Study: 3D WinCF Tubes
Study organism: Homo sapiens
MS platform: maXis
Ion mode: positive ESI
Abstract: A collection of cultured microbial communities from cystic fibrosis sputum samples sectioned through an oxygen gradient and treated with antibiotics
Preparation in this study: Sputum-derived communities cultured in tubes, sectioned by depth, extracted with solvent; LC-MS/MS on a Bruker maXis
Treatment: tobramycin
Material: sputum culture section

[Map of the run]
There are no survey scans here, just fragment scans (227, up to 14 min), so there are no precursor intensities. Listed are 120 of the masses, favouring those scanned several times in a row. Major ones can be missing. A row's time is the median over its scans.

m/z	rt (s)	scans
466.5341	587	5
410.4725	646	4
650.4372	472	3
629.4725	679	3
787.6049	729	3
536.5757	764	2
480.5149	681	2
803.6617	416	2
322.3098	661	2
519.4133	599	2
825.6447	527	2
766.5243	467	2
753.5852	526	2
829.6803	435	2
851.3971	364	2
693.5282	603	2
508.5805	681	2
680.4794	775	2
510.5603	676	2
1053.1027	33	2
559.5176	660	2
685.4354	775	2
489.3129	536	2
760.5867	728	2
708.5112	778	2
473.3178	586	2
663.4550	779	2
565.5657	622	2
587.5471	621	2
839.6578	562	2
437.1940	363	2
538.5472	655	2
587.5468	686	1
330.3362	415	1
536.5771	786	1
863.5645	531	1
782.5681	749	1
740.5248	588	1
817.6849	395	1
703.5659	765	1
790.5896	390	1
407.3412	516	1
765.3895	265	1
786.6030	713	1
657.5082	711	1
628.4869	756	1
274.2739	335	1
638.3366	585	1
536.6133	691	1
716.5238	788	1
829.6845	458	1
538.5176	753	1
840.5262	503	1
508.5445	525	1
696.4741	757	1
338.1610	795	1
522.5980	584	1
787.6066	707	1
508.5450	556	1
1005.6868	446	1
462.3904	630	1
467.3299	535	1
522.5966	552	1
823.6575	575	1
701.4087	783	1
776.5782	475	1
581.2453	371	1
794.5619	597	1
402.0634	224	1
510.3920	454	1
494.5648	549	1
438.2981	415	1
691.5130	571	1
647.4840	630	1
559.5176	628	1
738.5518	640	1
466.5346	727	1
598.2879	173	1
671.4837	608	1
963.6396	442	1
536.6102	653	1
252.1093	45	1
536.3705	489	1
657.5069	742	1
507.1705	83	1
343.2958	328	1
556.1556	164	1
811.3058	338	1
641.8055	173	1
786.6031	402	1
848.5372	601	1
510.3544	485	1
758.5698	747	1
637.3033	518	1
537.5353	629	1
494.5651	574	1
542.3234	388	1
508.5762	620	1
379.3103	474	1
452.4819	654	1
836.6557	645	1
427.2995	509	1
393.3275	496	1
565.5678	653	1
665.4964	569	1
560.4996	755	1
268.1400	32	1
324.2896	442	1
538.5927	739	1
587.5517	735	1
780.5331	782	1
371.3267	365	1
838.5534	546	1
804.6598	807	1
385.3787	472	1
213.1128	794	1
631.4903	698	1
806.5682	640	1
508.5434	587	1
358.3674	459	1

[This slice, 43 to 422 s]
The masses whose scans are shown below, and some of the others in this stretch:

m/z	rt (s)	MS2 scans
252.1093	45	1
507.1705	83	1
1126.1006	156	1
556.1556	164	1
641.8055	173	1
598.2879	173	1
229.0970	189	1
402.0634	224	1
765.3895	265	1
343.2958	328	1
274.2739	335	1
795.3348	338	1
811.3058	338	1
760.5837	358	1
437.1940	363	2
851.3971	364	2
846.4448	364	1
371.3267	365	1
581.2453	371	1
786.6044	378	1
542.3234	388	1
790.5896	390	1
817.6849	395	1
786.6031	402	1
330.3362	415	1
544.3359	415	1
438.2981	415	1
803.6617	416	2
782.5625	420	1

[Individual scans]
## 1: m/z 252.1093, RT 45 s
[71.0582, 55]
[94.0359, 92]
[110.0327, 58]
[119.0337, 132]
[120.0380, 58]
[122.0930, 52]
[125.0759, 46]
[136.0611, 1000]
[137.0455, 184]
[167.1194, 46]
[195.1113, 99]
[M+H]+ of C10H13N5O3; best candidate, uncertain: Deoxyadenosine, Nc1ncnc2c1ncn2C1CC(O)C(CO)O1.
Fragment ions: 119.0337: C5H3N4+ (loss of C5H11NO3); 136.0611: C5H6N5+ (loss of C5H8O3); 137.0455: C5H5N4O+ (loss of C5H9NO2)
Structure candidates for C10H13N5O3 [M+H]+, most likely first: Deoxyadenosine, Nc1ncnc2c1ncn2C1CC(O)C(CO)O1 0.58; 5'-deoxyadenosine, CC1OC(n2cnc3c(N)ncnc32)C(O)C1O 0.04; cordycepin, Nc1ncnc2c1ncn2C1OC(CO)CC1O 0.04; other 0.34

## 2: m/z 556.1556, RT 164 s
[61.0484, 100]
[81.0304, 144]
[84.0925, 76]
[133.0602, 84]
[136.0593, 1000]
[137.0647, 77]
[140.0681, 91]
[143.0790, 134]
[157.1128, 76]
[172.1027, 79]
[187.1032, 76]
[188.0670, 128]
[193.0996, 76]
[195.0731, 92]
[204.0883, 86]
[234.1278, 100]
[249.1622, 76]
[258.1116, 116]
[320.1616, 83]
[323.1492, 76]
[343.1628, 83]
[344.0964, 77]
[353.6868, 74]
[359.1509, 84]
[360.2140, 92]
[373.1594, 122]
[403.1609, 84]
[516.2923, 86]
Best ion formula, uncertain: C20H27N7O10P+.
Fragment ions: 133.0602: C4H9N2O3+; 136.0593: C4H10NO4+; 360.2140: C17H26N7O2+ (loss of C3HO8P)
Structure candidates for C20H26N7O10P [M+H]+, most likely first: Cc1cn(C2CC(OP(=O)(O)OCC3OC(n4cnc5c(N)ncnc54)CC3O)C(CO)O2)c(=O)[nH]c1=O 0.38; Cc1cn(C2CC(O)C(COP(=O)(O)OC3CC(n4cnc5c(N)ncnc54)OC3CO)O2)c(=O)[nH]c1=O 0.07; Cc1cn(C2CC(O)C(COP(=O)(O)OC3CC(n4cnc5cnc(N)nc54)OC3CO)O2)c(=O)[nH]c1=O 0.03; other 0.52

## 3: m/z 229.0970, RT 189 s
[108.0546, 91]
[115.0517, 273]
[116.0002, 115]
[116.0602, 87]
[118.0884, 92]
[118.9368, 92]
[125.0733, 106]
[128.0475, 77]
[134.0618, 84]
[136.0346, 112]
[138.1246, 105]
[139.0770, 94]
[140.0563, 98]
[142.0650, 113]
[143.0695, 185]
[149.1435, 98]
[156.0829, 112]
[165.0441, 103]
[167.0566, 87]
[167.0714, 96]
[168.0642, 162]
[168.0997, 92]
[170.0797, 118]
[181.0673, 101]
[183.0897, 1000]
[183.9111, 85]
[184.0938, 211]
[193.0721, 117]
Best ion formula, uncertain: C13H13N2O2+.

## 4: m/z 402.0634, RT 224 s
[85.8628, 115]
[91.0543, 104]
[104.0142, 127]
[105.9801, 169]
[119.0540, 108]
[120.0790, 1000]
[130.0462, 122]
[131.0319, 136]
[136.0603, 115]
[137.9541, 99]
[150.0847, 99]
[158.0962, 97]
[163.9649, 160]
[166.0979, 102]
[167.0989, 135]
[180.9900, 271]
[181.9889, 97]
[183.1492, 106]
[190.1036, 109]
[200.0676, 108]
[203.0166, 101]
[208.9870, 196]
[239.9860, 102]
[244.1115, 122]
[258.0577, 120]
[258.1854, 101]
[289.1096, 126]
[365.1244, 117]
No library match. No formula scored well. Low-mass fragments fit 158.0962 C11H12N+, 91.0543 C7H7+.

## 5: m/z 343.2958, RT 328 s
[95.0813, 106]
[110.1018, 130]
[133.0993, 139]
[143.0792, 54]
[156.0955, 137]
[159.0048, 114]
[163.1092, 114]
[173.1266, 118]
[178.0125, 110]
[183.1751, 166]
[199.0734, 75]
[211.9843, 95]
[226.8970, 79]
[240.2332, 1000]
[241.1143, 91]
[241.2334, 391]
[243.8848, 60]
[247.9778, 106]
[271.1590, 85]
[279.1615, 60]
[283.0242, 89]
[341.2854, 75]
The ion is C19H39N2O3+.

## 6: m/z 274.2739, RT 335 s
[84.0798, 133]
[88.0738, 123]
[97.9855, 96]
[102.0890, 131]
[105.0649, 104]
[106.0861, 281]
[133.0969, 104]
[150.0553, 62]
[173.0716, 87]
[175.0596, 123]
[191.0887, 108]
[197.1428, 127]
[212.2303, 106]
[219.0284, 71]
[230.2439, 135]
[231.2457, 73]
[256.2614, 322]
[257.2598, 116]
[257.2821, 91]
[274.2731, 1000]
The ion is C16H36NO2+.

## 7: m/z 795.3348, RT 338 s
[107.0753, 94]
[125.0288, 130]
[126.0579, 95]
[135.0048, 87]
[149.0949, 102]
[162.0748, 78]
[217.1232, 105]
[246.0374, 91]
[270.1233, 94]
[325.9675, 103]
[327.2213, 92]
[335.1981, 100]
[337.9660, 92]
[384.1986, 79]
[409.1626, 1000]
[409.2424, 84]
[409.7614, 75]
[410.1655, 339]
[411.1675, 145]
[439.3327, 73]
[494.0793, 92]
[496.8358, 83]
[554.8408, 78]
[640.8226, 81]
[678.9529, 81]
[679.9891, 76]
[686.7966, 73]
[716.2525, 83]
Best ion formula, uncertain: C44H52NaO12+. Another ion of the same compound would help confirm this.
Fragment ions: 135.0048: C5H4NaO3+; 149.0949: C10H13O+; 217.1232: C14H17O2+; 409.2424: C19H37O9+

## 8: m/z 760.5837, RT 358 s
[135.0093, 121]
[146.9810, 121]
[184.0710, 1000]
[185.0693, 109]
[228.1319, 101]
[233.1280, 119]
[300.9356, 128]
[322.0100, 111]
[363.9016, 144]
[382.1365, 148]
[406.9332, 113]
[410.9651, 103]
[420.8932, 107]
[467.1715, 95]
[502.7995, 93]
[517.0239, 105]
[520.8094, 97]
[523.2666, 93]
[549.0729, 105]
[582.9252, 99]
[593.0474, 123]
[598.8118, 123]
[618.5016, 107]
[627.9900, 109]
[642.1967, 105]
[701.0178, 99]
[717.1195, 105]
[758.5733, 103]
Best ion formula, uncertain: C42H83NO8P+.

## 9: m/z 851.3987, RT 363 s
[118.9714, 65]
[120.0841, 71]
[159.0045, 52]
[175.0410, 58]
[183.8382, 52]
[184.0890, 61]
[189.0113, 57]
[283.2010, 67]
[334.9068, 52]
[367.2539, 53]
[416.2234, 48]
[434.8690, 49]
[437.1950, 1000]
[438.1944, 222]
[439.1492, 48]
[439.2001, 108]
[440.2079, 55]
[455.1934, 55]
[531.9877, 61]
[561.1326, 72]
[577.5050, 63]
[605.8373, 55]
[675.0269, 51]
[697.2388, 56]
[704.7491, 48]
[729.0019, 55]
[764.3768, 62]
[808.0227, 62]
Best ion formula, uncertain: C48H60NaO12+. This scan alone may not settle the call.
Fragment ions: 159.0045: C7H4NaO3+; 283.2010: C18H28NaO+

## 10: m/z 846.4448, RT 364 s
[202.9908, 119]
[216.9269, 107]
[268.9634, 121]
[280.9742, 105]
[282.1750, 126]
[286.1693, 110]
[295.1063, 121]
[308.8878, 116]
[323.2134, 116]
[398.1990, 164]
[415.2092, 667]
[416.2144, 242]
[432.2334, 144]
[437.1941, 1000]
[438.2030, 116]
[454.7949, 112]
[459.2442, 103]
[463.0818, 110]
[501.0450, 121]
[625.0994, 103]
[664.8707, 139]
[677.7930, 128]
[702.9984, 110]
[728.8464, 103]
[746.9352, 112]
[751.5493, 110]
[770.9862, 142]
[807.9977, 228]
Best ion formula, uncertain: C48H64NO12+. Another ion of the same compound would help confirm this.
Fragment ions: 280.9742: C7H5O12+; 398.1990: C16H32NO10+; 415.2092: C24H31O6+; 437.1941: C26H29O6+; 438.2030: C29H28NO3+; 459.2442: C19H39O12+

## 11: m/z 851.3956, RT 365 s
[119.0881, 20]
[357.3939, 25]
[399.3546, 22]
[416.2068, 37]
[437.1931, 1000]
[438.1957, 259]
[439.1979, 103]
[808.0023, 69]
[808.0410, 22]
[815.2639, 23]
Best ion formula, uncertain: C48H60NaO12+.

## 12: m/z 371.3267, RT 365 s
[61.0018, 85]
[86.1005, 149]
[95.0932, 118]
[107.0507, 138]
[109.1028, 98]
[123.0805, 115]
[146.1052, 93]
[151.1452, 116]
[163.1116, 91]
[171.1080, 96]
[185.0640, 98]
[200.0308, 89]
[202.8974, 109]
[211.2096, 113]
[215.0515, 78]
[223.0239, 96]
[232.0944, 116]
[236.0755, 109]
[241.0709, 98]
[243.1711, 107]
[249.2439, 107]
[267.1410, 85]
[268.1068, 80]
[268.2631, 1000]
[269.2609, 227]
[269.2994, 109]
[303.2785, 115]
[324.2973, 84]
Best ion formula, uncertain: C21H43N2O3+.
Fragment ions: 123.0805: C8H11O+; 163.1116: C11H15O+; 243.1711: C12H23N2O3+ (loss of C9H20); 268.2631: C17H34NO+ (loss of C4H9NO2); 303.2785: C20H35N2+

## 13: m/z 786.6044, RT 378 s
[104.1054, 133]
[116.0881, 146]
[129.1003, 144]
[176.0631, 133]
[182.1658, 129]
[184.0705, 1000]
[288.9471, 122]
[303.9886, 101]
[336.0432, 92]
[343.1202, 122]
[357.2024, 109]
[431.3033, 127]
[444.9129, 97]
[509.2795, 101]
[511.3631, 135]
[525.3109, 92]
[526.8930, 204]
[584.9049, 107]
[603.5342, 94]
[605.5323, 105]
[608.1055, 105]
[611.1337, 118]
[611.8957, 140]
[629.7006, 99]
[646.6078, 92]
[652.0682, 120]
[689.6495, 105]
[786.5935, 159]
The ion is C44H85NO8P+. This scan alone may not settle the call.

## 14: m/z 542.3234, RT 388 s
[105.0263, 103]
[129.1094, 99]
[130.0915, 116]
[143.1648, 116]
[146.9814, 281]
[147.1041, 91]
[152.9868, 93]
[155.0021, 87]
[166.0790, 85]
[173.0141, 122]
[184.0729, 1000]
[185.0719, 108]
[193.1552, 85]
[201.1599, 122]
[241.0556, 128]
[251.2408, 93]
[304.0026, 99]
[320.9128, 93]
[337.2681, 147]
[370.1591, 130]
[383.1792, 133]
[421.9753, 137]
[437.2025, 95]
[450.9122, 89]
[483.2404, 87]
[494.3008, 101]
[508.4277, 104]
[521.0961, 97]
Tentatively the lipid LPC 20:5 (C28H48NO7P, [M+H]+).
Fragment ions: 494.3008: C27H45NO5P+ (loss of CH4O2)

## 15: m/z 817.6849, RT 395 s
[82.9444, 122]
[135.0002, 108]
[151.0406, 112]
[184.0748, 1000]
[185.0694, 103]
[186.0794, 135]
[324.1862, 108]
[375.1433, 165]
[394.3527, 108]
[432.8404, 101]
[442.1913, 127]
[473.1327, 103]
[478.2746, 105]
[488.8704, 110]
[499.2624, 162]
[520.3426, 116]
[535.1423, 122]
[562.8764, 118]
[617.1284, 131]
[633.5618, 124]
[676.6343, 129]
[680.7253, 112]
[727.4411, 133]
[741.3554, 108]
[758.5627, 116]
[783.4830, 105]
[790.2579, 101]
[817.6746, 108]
Best ion formula, uncertain: C46H94N2O7P+. This scan alone may not settle the call.

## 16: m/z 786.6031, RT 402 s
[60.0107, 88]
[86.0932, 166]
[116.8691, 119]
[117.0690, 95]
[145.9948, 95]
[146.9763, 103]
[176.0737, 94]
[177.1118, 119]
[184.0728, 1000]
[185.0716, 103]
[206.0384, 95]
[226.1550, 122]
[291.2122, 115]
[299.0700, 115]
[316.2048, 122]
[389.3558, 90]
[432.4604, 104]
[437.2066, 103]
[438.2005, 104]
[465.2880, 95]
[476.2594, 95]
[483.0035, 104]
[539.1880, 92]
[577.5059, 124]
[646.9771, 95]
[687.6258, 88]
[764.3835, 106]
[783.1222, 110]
Best ion formula, uncertain: C44H85NO8P+.
Fragment ions: 117.0690: C9H9+; 226.1550: C9H25NO3P+; 291.2122: C22H27+

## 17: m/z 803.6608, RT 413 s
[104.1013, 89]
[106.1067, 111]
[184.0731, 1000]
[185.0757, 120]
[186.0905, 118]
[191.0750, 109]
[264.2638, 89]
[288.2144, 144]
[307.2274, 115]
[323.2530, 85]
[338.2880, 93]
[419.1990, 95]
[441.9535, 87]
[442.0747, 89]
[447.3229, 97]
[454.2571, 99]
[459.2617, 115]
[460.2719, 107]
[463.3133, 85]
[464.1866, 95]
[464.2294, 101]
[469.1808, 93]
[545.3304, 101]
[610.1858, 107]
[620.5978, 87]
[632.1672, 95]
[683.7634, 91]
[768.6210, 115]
Likely the lipid SM 40:0;O4 (C45H93N2O8P, [M+H-H2O]+). This scan alone may not settle the call.
Fragment ions: 186.0905: C12H12NO+; 288.2144: C15H30NO4+; 447.3229: C24H48O5P+; 463.3133: C24H48O6P+; 620.5978: C40H78NO3+ (loss of C5H14NO4P); 768.6210: C45H87NO6P+ (loss of H2O + NH3)

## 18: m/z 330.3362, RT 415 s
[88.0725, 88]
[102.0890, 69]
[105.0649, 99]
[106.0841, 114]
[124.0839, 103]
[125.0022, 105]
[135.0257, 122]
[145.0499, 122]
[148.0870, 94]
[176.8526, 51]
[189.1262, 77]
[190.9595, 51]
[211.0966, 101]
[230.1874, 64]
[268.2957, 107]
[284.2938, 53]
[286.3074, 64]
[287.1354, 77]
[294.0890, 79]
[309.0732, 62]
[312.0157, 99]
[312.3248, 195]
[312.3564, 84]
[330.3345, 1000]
The ion is C20H44NO2+.

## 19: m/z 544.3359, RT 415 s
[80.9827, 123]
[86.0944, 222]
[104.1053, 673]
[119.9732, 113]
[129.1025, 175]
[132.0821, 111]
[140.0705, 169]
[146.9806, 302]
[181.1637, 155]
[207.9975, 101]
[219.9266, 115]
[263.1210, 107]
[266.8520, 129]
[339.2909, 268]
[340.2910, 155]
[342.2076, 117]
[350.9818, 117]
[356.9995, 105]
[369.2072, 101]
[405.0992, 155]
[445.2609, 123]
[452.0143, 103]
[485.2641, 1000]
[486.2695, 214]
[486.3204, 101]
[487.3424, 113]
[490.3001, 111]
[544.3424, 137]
The ion is C26H52NNaO7P+.
Fragment ions: 104.1053: C5H14NO+; 140.0705: C7H10NO2+; 146.9806: C2H5NaO4P+; 207.9975: C3H8NNaO6P+; 485.2641: C23H43NaO7P+ (loss of C3H9N)

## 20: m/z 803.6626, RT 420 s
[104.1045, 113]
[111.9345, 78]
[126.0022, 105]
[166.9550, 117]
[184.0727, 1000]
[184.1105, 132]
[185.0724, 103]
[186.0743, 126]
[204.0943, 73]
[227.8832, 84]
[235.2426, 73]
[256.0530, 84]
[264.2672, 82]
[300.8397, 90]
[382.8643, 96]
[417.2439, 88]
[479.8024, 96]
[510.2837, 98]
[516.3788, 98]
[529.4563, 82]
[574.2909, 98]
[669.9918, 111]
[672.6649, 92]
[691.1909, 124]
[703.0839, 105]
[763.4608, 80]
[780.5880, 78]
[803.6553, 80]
Likely the lipid SM 40:0;O4 (C45H93N2O8P, [M+H-H2O]+).
Fragment ions: 235.2426: C17H31+; 264.2672: C18H34N+; 516.3788: C28H55NO5P+; 803.6553: precursor

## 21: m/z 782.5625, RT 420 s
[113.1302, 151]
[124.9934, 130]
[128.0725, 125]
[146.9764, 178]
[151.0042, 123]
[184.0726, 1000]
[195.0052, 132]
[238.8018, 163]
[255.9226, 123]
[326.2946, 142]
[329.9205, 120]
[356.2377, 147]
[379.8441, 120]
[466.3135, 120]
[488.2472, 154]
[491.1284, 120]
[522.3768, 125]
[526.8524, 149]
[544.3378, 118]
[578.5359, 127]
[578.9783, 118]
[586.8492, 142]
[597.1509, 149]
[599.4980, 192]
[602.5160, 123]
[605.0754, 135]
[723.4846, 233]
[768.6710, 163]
Best ion formula, uncertain: C44H81NO8P+. This scan alone may not settle the call.

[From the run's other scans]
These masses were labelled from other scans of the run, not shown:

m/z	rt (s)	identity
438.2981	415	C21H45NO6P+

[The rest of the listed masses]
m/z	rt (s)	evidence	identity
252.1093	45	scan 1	tentatively Deoxyadenosine, C10H13N5O3 [M+H]+
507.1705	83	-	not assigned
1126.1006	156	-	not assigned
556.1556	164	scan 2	tentatively C20H27N7O10P+
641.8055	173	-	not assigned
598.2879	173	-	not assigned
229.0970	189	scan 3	tentatively C13H13N2O2+
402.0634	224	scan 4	not assigned
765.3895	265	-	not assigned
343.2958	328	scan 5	probably C19H39N2O3+
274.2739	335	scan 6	probably C16H36NO2+
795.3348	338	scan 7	tentatively C44H52NaO12+
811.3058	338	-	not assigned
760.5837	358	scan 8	tentatively C42H83NO8P+
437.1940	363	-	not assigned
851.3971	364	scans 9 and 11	tentatively C48H60NaO12+
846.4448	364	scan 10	tentatively C48H64NO12+
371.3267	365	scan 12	tentatively C21H43N2O3+
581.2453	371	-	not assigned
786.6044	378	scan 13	probably C44H85NO8P+
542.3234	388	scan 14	tentatively LPC 20:5, C28H48NO7P [M+H]+
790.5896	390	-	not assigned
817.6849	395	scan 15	tentatively C46H94N2O7P+
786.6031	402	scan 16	tentatively C44H85NO8P+
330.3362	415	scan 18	probably C20H44NO2+
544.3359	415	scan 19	C26H52NNaO7P+
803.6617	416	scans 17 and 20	likely SM 40:0;O4, C45H93N2O8P [M+H-H2O]+
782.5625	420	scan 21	tentatively C44H81NO8P+